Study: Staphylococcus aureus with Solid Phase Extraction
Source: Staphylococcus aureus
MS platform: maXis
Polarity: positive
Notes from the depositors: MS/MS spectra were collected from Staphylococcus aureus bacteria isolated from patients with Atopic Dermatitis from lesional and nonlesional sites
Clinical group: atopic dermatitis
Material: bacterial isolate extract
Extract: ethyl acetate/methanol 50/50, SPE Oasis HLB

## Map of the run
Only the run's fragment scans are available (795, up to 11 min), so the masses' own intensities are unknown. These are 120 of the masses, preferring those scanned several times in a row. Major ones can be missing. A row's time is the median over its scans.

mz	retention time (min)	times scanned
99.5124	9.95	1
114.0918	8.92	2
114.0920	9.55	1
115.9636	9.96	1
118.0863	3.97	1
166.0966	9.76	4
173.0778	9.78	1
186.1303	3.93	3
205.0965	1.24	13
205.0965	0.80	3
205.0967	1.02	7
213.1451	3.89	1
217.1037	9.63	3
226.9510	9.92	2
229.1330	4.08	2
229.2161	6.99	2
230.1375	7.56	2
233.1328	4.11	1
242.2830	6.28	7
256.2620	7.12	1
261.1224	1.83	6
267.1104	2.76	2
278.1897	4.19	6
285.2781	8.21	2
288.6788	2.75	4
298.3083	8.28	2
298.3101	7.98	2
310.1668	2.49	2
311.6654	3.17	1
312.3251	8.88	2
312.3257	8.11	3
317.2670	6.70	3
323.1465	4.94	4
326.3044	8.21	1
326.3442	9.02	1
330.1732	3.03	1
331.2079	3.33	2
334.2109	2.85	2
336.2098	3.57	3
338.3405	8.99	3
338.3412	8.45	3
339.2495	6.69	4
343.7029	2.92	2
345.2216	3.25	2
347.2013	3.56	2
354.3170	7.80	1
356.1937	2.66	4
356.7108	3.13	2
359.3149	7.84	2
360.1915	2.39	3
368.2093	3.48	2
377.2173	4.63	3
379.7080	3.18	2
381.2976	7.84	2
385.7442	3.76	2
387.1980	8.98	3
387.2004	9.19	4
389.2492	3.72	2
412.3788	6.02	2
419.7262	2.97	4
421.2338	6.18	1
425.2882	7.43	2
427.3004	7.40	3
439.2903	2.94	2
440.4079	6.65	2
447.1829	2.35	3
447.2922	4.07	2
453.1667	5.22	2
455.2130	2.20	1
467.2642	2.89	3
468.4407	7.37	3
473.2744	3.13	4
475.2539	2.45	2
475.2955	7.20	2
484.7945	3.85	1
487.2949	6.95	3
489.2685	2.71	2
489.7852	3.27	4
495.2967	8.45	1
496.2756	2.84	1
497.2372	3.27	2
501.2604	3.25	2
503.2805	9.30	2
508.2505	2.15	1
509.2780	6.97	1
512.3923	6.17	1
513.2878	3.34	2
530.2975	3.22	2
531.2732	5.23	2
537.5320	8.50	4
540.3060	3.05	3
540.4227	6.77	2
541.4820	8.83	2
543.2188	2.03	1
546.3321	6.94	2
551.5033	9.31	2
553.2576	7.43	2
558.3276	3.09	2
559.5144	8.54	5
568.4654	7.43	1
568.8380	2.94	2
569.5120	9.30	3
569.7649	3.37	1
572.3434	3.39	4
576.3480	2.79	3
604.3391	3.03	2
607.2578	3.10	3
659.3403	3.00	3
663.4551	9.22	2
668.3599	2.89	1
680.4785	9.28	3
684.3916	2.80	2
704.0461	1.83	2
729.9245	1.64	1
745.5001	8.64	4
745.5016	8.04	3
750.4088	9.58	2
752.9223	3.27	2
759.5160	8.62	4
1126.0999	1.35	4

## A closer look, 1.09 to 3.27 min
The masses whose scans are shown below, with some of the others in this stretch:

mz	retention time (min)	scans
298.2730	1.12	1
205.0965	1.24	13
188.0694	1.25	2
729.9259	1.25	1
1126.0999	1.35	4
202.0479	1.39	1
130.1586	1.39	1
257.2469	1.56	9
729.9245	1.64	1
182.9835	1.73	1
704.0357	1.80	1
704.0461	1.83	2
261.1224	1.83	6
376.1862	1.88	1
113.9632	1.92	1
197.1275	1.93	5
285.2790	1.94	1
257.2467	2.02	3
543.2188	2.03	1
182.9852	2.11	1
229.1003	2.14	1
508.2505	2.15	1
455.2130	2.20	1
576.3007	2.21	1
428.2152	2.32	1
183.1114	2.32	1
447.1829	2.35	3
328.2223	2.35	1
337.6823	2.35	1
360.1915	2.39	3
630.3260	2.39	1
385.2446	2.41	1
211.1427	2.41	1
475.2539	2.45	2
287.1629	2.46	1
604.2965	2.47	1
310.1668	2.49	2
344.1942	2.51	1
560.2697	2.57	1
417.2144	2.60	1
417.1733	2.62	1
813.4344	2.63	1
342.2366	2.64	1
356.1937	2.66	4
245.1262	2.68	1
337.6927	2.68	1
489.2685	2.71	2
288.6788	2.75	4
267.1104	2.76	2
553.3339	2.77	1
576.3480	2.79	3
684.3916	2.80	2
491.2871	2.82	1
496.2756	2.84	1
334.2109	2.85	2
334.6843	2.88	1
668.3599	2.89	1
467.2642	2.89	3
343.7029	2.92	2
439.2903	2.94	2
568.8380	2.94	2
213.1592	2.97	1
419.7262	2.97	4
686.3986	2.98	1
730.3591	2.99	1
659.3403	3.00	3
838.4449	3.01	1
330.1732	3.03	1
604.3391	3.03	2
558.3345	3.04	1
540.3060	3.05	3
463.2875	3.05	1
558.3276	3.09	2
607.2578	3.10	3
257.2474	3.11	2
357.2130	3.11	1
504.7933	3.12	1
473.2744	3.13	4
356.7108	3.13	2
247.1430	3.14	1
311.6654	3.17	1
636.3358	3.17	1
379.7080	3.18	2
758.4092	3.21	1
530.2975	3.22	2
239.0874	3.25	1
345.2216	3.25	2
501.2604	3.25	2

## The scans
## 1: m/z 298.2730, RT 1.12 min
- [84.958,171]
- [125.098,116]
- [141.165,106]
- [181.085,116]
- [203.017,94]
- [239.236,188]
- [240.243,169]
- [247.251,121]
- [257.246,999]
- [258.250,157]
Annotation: Tentative formulas, best first: C18H36NO2+ 0.09.

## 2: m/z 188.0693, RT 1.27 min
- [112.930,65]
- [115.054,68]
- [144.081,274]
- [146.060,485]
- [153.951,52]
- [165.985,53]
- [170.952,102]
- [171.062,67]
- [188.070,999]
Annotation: The ion is C11H10NO2+. (p = 1.00).
Assigned peaks:
188.070: precursor
146.060: C9H8NO+ (C2H2O lost)
144.081: C10H10N+ (CO2 lost)
115.054: C9H7+ (C2H3NO2 lost)

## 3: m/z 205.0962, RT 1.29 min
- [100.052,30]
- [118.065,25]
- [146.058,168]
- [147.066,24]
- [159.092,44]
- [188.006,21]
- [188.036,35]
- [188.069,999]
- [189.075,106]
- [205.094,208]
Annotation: The ion is C11H13N2O2+. (p = 1.00). Likely class: Indoles and derivatives.
Assigned peaks:
205.094: precursor
188.069: C11H10NO2+ (NH3 lost)
159.092: C10H11N2+ (CH2O2 lost)
146.058: C9H8NO+ (C2H5NO lost)

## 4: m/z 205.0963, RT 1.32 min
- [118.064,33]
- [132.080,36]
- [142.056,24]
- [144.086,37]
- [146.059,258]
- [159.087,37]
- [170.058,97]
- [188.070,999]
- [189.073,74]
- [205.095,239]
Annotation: Putatively Tryptophan (C11H12N2O2, [M+H]+): NC(Cc1c[nH]c2ccccc12)C(=O)O The isomer O=C(O)CNCc1c[nH]c2ccccc12 fits about as well.
Assigned peaks:
205.095: precursor
188.070: C11H10NO2+ (NH3 lost)
170.058: C11H8NO+ (H2O + NH3 lost)
146.059: C9H8NO+ (C2H5NO lost)
132.080: C9H10N+ (C2H3NO2 lost)
118.064: C8H8N+ (C3H5NO2 lost)

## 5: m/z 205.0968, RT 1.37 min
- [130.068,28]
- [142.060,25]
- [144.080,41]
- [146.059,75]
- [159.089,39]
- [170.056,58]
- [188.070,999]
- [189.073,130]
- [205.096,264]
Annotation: The ion is C11H13N2O2+. (p = 1.00).
Assigned peaks:
205.096: precursor
188.070: C11H10NO2+ (NH3 lost)
146.059: C9H8NO+ (C2H5NO lost)
144.080: C10H10N+ (CH3NO2 lost)

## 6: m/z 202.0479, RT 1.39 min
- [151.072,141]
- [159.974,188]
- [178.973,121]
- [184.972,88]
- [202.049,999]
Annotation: Tentative composition C11H8NO3+. Possibly formed in the source.

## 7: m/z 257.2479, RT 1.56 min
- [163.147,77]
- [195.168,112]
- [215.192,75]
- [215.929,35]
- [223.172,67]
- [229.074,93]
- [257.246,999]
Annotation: Tentative composition C16H33O2+. This scan alone may not settle the call.

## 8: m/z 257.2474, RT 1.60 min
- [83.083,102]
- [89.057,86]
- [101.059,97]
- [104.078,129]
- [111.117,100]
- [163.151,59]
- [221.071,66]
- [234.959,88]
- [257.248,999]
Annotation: Tentative composition C16H33O2+.

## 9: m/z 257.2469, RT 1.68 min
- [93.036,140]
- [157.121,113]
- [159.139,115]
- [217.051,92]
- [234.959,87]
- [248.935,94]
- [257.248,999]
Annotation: Tentative composition C16H33O2+. This scan alone may not settle the call.

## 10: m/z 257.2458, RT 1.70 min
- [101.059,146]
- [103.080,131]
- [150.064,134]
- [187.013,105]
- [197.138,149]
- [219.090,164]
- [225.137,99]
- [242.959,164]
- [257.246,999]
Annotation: Tentative composition C16H33O2+. This scan alone may not settle the call.

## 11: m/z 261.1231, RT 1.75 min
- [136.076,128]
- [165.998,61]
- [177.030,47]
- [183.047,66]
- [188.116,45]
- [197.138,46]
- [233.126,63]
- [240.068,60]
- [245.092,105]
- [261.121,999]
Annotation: Tentative composition C14H17N2O3+.

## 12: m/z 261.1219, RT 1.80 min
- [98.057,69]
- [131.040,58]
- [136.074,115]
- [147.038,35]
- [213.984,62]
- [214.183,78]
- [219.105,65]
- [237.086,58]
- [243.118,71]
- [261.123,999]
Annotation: The ion is C14H17N2O3+. This scan alone may not settle the call.

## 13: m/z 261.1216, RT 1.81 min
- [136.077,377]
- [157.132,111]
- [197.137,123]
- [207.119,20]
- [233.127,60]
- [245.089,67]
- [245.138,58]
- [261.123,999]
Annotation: The ion is C14H17N2O3+. This scan alone may not settle the call. (p = 0.95).
Assigned peaks:
261.123: precursor
245.089: C13H13N2O3+ (CH4 lost)
233.127: C13H17N2O2+ (CO lost)
136.077: C8H10NO+ (C6H7NO2 lost)
Ranked candidates for C14H16N2O3 [M+H]+:
cyclo(tyrosyl-prolyl), O=C1NC(Cc2ccc(O)cc2)C(=O)N2CCCC12, p=0.28
not listed, p=0.72

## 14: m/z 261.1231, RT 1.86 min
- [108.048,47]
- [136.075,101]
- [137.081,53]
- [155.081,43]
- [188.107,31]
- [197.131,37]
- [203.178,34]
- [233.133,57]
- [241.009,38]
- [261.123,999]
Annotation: C14H17N2O3+; most likely C14H16N2O3 as [M+H]+. No structure assigned.

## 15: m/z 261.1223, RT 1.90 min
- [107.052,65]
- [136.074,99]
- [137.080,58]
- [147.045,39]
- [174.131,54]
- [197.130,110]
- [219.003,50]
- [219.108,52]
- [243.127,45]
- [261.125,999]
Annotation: The ion is C14H17N2O3+. This scan alone may not settle the call.

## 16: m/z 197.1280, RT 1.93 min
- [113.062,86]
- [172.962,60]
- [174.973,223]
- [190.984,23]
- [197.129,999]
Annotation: The ion is C10H17N2O2+. This scan alone may not settle the call.

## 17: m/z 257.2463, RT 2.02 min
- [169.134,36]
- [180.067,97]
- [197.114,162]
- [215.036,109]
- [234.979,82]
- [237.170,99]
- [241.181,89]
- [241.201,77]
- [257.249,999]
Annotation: Tentative composition C16H33O2+. This scan alone may not settle the call.

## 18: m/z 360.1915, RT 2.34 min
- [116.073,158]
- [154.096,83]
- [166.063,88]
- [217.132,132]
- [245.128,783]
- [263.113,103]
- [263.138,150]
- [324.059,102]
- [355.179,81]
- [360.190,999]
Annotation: Tentatively Pro-Phe-Pro, O=C(NC(Cc1ccccc1)C(=O)N1CCCC1C(=O)O)C1CCCN1 or a related isomer (C19H25N3O4, [M+H]+). (p = 0.65). Likely class: Polypeptides. This scan alone may not settle the call.
Assigned peaks:
360.190: precursor
263.138: C14H19N2O3+ (C5H7NO lost)
245.128: C14H17N2O2+ (C5H9NO2 lost)
217.132: C13H17N2O+ (C6H9NO3 lost)
166.063: C12H8N+ (C7H18N2O4 lost)
154.096: C7H12N3O+

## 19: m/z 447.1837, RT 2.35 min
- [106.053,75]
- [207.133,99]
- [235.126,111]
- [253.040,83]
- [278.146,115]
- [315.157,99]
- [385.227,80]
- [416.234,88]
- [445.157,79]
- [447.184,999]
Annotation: No confident match or formula.

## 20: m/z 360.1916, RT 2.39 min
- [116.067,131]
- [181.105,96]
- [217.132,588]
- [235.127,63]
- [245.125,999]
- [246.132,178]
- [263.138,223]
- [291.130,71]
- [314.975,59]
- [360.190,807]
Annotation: Tentatively Pro-Phe-Pro, O=C(NC(Cc1ccccc1)C(=O)N1CCCC1C(=O)O)C1CCCN1 or a related isomer (C19H25N3O4, [M+H]+). (p = 0.68).
Assigned peaks:
360.190: precursor
291.130: C15H19N2O4+ (C4H7N lost)
263.138: C14H19N2O3+ (C5H7NO lost)
245.125: C14H17N2O2+ (C5H9NO2 lost)
217.132: C13H17N2O+ (C6H9NO3 lost)

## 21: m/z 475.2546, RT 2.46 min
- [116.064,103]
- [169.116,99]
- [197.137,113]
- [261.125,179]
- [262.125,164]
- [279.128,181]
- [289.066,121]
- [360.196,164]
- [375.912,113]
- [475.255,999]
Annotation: C24H35N4O6+; most likely C24H34N4O6 as [M+H]+. No structure assigned. This scan alone may not settle the call. (p = 0.83).
Assigned peaks:
475.255: precursor
289.066: C15H13O6+ (C9H22N4 lost)
279.128: C9H19N4O6+ (C15H16 lost)
262.125: C11H20NO6+
Ranked candidates for C24H34N4O6 [M+H]+:
CC(C)C(N)C(=O)N1CCCC1C(=O)NC(Cc1ccc(O)cc1)C(=O)N1CCCC1C(=O)O (in silico), p=0.18
not listed, p=0.82

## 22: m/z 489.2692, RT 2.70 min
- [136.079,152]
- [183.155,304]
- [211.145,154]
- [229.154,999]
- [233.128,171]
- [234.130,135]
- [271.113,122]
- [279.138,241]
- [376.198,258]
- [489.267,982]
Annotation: Tentatively CC(C)CC(N)C(=O)N1CCCC1C(=O)NC(Cc1ccc(O)cc1)C(=O)N1CCCC1C(=O)O or a related isomer (C25H36N4O6, [M+H]+). This scan alone may not settle the call. (p = 0.52).
Assigned peaks:
489.267: precursor
279.138: C19H19O2+
234.130: C10H20NO5+
233.128: C13H17N2O2+
229.154: C11H21N2O3+
Ranked candidates for C25H36N4O6 [M+H]+:
CC(C)CC(N)C(=O)N1CCCC1C(=O)NC(Cc1ccc(O)cc1)C(=O)N1CCCC1C(=O)O, p=0.30
CCC(C)C(N)C(=O)N1CCCC1C(=O)NC(Cc1ccc(O)cc1)C(=O)N1CCCC1C(=O)O (in silico), p=0.05
not listed, p=0.65

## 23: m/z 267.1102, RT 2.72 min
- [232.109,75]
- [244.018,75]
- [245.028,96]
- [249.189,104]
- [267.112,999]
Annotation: Tentative composition C16H15N2O2+. This scan alone may not settle the call.

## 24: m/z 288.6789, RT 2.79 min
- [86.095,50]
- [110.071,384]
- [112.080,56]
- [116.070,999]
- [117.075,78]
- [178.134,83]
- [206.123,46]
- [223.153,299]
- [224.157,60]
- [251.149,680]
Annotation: Small ions: 86.095 C5H12N+.

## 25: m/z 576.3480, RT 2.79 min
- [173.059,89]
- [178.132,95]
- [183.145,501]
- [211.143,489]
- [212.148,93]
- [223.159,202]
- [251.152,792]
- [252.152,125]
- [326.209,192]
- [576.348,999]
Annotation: C28H46N7O6+; most likely C28H45N7O6 as [M+H]+. No structure assigned. (p = 0.90).
Assigned peaks:
576.348: precursor
252.152: C9H22N3O5+
211.143: C11H19N2O2+
178.132: C10H16N3+
173.059: C11H9O2+
Ranked candidates for C28H45N7O6 [M+H]+:
CC(C)CC(NC(=O)C1CCCN1C(=O)C(CC(C)C)NC(=O)C(N)Cc1cnc[nH]1)C(=O)N1CCCC1C(=O)O, p=0.18
CCC(C)C(NC(=O)C(N)Cc1cnc[nH]1)C(=O)N1CCCC1C(=O)NC(CC(C)C)C(=O)N1CCCC1C(=O)O (in silico), p=0.07
CCC(C)C(NC(=O)C1CCCN1C(=O)C(NC(=O)C(N)Cc1cnc[nH]1)C(C)CC)C(=O)N1CCCC1C(=O)O (in silico), p=0.05
CC(C)CC(N)C(=O)NC(Cc1cnc[nH]1)C(=O)N1CCCC1C(=O)NC(CC(C)C)C(=O)N1CCCC1C(=O)O (in silico), p=0.03
not listed, p=0.67

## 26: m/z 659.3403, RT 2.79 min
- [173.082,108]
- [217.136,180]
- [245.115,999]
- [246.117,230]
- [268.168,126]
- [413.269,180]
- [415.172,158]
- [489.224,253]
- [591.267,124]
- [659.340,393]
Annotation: C32H47N6O9+; most likely C32H46N6O9 as [M+H]+. No structure assigned. This scan alone may not settle the call. (p = 0.85).
Assigned peaks:
659.340: precursor
268.168: C18H22NO+
Ranked candidates for C32H46N6O9 [M+H]+:
CC(NC(=O)C(N)C(C)C)C(=O)N1CCCC1C(=O)NC(Cc1ccccc1)C(=O)N1CCCC1C(=O)NC(CCC(=O)O)C(=O)O, p=0.28
CC(N)C(=O)NC(C(=O)N1CCCC1C(=O)NC(Cc1ccccc1)C(=O)N1CCCC1C(=O)NC(CCC(=O)O)C(=O)O)C(C)C (in silico), p=0.05
not listed, p=0.67

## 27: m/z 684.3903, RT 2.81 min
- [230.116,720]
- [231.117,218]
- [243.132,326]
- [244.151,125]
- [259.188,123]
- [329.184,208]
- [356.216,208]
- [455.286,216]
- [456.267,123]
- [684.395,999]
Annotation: C31H54N7O10+; most likely C31H53N7O10 as [M+H]+. No structure assigned. This scan alone may not settle the call. (p = 0.87)

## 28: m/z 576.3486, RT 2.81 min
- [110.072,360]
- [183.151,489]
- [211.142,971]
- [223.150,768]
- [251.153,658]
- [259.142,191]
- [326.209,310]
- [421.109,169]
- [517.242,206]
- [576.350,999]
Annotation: C28H46N7O6+; most likely C28H45N7O6 as [M+H]+. No structure assigned. (p = 0.94). Likely class: Polypeptides.
Assigned peaks:
576.350: precursor
251.153: C17H19N2+
211.142: C11H19N2O2+
110.072: C5H8N3+

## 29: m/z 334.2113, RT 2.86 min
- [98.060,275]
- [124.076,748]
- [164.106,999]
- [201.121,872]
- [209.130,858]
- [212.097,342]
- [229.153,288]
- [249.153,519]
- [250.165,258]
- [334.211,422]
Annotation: Tentative formulas, best first: C18H28N3O3+ 0.28.

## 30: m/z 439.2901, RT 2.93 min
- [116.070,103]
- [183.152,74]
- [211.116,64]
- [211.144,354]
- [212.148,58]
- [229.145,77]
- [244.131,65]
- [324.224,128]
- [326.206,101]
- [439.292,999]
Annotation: C22H39N4O5+; most likely C22H38N4O5 as [M+H]+. No structure assigned. (p = 0.93). Likely class: Polypeptides. This scan alone may not settle the call.
Assigned peaks:
439.292: precursor
326.206: C16H28N3O4+ (C6H11NO lost)
324.224: C17H30N3O3+ (C5H9NO2 lost)
244.131: C10H18N3O4+ (C12H21NO lost)
211.144: C11H19N2O2+
116.070: C5H10NO2+
Ranked candidates for C22H38N4O5 [M+H]+:
CCC(C)C(N)C(=O)N1CCCC1C(=O)NC(CC(C)C)C(=O)N1CCCC1C(=O)O (in silico), p=0.06
CC(C)CC(N)C(=O)N1CCCC1C(=O)NC(CC(C)C)C(=O)N1CCCC1C(=O)O (in silico), p=0.06
CCC(C)C(NC(=O)C1CCCN1C(=O)C(N)CC(C)C)C(=O)N1CCCC1C(=O)O (in silico), p=0.04
not listed, p=0.84

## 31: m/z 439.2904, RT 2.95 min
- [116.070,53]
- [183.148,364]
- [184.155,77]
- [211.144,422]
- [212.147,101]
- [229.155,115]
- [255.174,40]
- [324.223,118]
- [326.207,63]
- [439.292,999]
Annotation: C22H39N4O5+; most likely C22H38N4O5 as [M+H]+. No structure assigned. (p = 0.93).
Assigned peaks:
439.292: precursor
324.223: C17H30N3O3+ (C5H9NO2 lost)
229.155: C11H21N2O3+
211.144: C11H19N2O2+
183.148: C10H19N2O+
116.070: C5H10NO2+
Ranked candidates for C22H38N4O5 [M+H]+:
CC(C)CC(N)C(=O)N1CCCC1C(=O)NC(CC(C)C)C(=O)N1CCCC1C(=O)O (in silico), p=0.07
CCC(C)C(N)C(=O)N1CCCC1C(=O)NC(CC(C)C)C(=O)N1CCCC1C(=O)O (in silico), p=0.04
CCC(C)C(NC(=O)C1CCCN1C(=O)C(N)CC(C)C)C(=O)N1CCCC1C(=O)O (in silico), p=0.03
not listed, p=0.86

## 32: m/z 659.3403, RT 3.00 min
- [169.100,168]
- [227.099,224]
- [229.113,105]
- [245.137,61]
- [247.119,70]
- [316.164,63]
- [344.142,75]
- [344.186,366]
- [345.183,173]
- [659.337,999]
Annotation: C32H47N6O9+; most likely C32H46N6O9 as [M+H]+. No structure assigned. This scan alone may not settle the call. (p = 0.93).
Assigned peaks:
659.337: precursor
316.164: C17H22N3O3+
229.113: C5H17N4O6+
169.100: C13H13+
Ranked candidates for C32H46N6O9 [M+H]+:
CC(N)C(=O)N1CCCC1C(=O)NC(Cc1ccccc1)C(=O)N1CCCC1C(=O)NC(CCC(=O)O)C(=O)NC(C(=O)O)C(C)C (in silico), p=0.21
not listed, p=0.79

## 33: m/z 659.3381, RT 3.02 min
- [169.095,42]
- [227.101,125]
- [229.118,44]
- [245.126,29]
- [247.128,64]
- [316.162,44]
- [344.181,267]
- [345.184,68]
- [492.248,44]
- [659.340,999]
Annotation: C32H47N6O9+; most likely C32H46N6O9 as [M+H]+. No structure assigned. (p = 0.91).
Ranked candidates for C32H46N6O9 [M+H]+:
CC(N)C(=O)N1CCCC1C(=O)NC(Cc1ccccc1)C(=O)N1CCCC1C(=O)NC(CCC(=O)O)C(=O)NC(C(=O)O)C(C)C (in silico), p=0.23
not listed, p=0.77

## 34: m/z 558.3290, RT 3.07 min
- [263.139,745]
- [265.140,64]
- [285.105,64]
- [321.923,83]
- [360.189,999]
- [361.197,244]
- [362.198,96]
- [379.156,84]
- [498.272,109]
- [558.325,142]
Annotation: Tentatively CC(C)C(N)C(=O)NC(C(=O)N1CCCC1C(=O)N1CCCC1C(=O)NC(Cc1ccccc1)C(=O)O)C(C)C or a related isomer (C29H43N5O6, [M+H]+). This scan alone may not settle the call. (p = 0.62).
Assigned peaks:
558.325: precursor
498.272: C26H36N5O5+ (C3H8O lost)
379.156: C17H23N4O6+ (C12H21N lost)
361.197: C21H29O5+ (C8H15N5O lost)
285.105: C12H17N2O6+

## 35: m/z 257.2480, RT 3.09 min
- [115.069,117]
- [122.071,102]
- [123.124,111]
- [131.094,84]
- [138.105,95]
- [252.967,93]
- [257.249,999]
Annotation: Tentative composition C16H33O2+. This scan alone may not settle the call.

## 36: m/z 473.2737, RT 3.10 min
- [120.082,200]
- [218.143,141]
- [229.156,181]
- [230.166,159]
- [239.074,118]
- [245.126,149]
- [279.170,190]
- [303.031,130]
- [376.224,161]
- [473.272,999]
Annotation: C25H37N4O5+; most likely C25H36N4O5 as [M+H]+. No structure assigned. This scan alone may not settle the call. (p = 0.91).
Assigned peaks:
473.272: precursor
239.074: C9H11N4O4+
120.082: C8H10N+
Ranked candidates for C25H36N4O5 [M+H]+:
CCC(C)C(NC(=O)C1CCCN1C(=O)C(Cc1ccccc1)NC(=O)C1CCCN1)C(=O)O (in silico), p=0.17
CC(C)CC(NC(=O)C1CCCN1C(=O)C(Cc1ccccc1)NC(=O)C1CCCN1)C(=O)O (in silico), p=0.03
not listed, p=0.80

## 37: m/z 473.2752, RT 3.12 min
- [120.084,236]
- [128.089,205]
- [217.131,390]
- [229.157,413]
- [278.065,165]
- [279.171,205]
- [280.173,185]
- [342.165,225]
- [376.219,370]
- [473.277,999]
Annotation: C25H37N4O5+; most likely C25H36N4O5 as [M+H]+. No structure assigned. This scan alone may not settle the call. (p = 0.93).
Assigned peaks:
473.277: precursor
376.219: C20H30N3O4+ (C5H7NO lost)
342.165: C20H24NO4+ (C5H13N3O lost)
229.157: C16H21O+
Ranked candidates for C25H36N4O5 [M+H]+:
CCC(C)C(NC(=O)C1CCCN1C(=O)C(Cc1ccccc1)NC(=O)C1CCCN1)C(=O)O (in silico), p=0.17
CC(C)CC(NC(=O)C1CCCN1C(=O)C(Cc1ccccc1)NC(=O)C1CCCN1)C(=O)O (in silico), p=0.03
not listed, p=0.80

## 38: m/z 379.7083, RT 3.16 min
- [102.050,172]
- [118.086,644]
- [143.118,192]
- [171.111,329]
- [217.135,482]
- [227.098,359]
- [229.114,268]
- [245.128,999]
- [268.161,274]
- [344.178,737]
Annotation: Small ions: 118.086 C5H12NO2+.

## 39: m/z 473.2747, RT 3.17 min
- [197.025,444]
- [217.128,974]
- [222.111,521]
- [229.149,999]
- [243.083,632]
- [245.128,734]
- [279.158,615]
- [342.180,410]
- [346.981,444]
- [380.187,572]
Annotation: C25H37N4O5+; most likely C25H36N4O5 as [M+H]+. No structure assigned. (p = 0.93). Likely class: Polypeptides. This scan alone may not settle the call.
Assigned peaks:
380.187: C23H26NO4+
342.180: C19H24N3O3+ (C6H13NO2 lost)
245.128: C14H17N2O2+
222.111: C12H16NO3+
217.128: C8H17N4O3+
Ranked candidates for C25H36N4O5 [M+H]+:
CCC(C)C(NC(=O)C1CCCN1C(=O)C(Cc1ccccc1)NC(=O)C1CCCN1)C(=O)O (in silico), p=0.17
CC(C)CC(NC(=O)C1CCCN1C(=O)C(Cc1ccccc1)NC(=O)C1CCCN1)C(=O)O (in silico), p=0.03
not listed, p=0.80

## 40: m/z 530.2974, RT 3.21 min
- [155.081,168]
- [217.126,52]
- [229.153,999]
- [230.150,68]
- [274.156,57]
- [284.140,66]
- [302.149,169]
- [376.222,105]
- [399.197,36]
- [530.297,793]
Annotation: C27H40N5O6+; most likely C27H39N5O6 as [M+H]+. No structure assigned. (p = 0.95).
Assigned peaks:
530.297: precursor
302.149: C16H20N3O3+
230.150: C10H20N3O3+
229.153: C11H21N2O3+
155.081: C7H11N2O2+
Ranked candidates for C27H39N5O6 [M+H]+:
CCC(C)C(NC(=O)C1CCCN1C(=O)C(Cc1ccccc1)NC(=O)C1CCCN1C(=O)CN)C(=O)O, p=0.45
CC(C)CC(NC(=O)C1CCCN1C(=O)C(Cc1ccccc1)NC(=O)C1CCCN1C(=O)CN)C(=O)O, p=0.14
not listed, p=0.41

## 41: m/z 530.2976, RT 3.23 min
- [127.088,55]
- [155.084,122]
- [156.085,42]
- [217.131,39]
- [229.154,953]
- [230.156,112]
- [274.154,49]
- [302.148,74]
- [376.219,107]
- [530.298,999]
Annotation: C27H40N5O6+; most likely C27H39N5O6 as [M+H]+. No structure assigned. (p = 0.96).
Assigned peaks:
530.298: precursor
274.154: C15H20N3O2+
229.154: C11H21N2O3+
155.084: C12H11+
127.088: C6H11N2O+
Ranked candidates for C27H39N5O6 [M+H]+:
CCC(C)C(NC(=O)C1CCCN1C(=O)C(Cc1ccccc1)NC(=O)C1CCCN1C(=O)CN)C(=O)O, p=0.45
CC(C)CC(NC(=O)C1CCCN1C(=O)C(Cc1ccccc1)NC(=O)C1CCCN1C(=O)CN)C(=O)O, p=0.14
not listed, p=0.41

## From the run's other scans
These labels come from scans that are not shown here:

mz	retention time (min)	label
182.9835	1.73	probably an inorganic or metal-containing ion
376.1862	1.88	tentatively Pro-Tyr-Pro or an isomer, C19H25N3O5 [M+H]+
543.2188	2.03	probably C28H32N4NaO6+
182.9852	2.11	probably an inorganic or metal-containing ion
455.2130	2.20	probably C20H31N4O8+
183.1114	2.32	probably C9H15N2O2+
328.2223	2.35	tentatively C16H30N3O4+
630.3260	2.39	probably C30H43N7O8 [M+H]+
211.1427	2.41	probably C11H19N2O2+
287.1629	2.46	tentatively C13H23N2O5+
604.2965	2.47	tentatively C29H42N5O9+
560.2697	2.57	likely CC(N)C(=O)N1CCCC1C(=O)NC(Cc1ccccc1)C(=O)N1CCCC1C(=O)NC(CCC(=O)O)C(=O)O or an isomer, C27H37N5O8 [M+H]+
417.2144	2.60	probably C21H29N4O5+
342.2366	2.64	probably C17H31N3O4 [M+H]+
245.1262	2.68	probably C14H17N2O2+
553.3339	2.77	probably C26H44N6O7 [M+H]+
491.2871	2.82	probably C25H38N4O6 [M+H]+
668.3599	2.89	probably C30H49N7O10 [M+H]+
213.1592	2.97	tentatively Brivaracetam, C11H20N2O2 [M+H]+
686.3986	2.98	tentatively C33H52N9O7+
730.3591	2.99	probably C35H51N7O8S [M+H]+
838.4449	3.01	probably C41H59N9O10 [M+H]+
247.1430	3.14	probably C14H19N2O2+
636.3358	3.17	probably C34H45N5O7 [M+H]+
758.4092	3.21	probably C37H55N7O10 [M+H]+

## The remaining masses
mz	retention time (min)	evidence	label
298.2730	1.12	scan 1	unlabelled
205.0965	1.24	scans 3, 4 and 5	putatively Tryptophan or an isomer, C11H12N2O2 [M+H]+
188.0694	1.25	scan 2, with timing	probably [M+H-NH3]+ of the molecule that gives 205.0965 (putatively Tryptophan or an isomer)
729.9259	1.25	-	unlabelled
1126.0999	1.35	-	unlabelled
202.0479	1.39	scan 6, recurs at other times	tentatively C11H8NO3+ (perhaps background, or a peak's tail)
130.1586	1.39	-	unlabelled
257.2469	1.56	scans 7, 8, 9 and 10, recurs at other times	tentatively C16H33O2+ (perhaps background, or a peak's tail)
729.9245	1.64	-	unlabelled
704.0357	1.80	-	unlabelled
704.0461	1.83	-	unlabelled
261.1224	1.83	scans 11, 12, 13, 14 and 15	probably C14H16N2O3 [M+H]+
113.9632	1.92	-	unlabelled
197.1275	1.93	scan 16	probably C10H17N2O2+
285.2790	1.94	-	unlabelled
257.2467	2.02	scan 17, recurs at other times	tentatively C16H33O2+ (perhaps background, or a peak's tail)
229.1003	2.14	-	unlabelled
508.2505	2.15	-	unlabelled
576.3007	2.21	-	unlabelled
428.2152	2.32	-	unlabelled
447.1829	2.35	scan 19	unlabelled
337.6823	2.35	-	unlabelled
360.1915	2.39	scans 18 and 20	tentatively Pro-Phe-Pro or an isomer, C19H25N3O4 [M+H]+
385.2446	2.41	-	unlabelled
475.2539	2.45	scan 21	probably C24H34N4O6 [M+H]+
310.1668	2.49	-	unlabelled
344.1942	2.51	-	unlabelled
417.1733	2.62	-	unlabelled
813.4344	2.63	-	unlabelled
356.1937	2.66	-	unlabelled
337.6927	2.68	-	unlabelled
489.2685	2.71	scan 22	tentatively CC(C)CC(N)C(=O)N1CCCC1C(=O)NC(Cc1ccc(O)cc1)C(=O)N1CCCC1C(=O)O or an isomer, C25H36N4O6 [M+H]+
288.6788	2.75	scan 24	unlabelled
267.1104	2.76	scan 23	tentatively C16H15N2O2+
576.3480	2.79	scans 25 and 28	probably C28H45N7O6 [M+H]+
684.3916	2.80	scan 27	probably C31H53N7O10 [M+H]+
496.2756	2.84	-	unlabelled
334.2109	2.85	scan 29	unlabelled
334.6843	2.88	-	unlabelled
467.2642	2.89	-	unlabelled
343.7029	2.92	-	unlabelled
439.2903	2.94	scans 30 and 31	probably C22H38N4O5 [M+H]+
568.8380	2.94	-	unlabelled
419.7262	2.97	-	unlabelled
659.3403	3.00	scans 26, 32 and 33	probably C32H46N6O9 [M+H]+
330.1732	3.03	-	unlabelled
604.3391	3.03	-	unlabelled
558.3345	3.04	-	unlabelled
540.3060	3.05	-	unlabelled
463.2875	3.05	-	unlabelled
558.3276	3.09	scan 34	tentatively CC(C)C(N)C(=O)NC(C(=O)N1CCCC1C(=O)N1CCCC1C(=O)NC(Cc1ccccc1)C(=O)O)C(C)C or an isomer, C29H43N5O6 [M+H]+
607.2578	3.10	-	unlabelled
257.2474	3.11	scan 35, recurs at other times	tentatively C16H33O2+ (perhaps background, or a peak's tail)
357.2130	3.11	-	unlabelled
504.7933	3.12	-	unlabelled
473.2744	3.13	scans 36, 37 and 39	probably C25H36N4O5 [M+H]+
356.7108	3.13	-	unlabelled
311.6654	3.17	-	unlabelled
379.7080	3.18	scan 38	unlabelled
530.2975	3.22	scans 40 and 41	probably C27H39N5O6 [M+H]+
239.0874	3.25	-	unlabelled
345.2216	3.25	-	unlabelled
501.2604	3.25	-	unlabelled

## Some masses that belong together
- At 1.24 min, 2 masses probably come from one molecule, putatively Tryptophan or an isomer (C11H12N2O2): 205.0965 [M+H]+ and 188.0694 [M+H-NH3]+.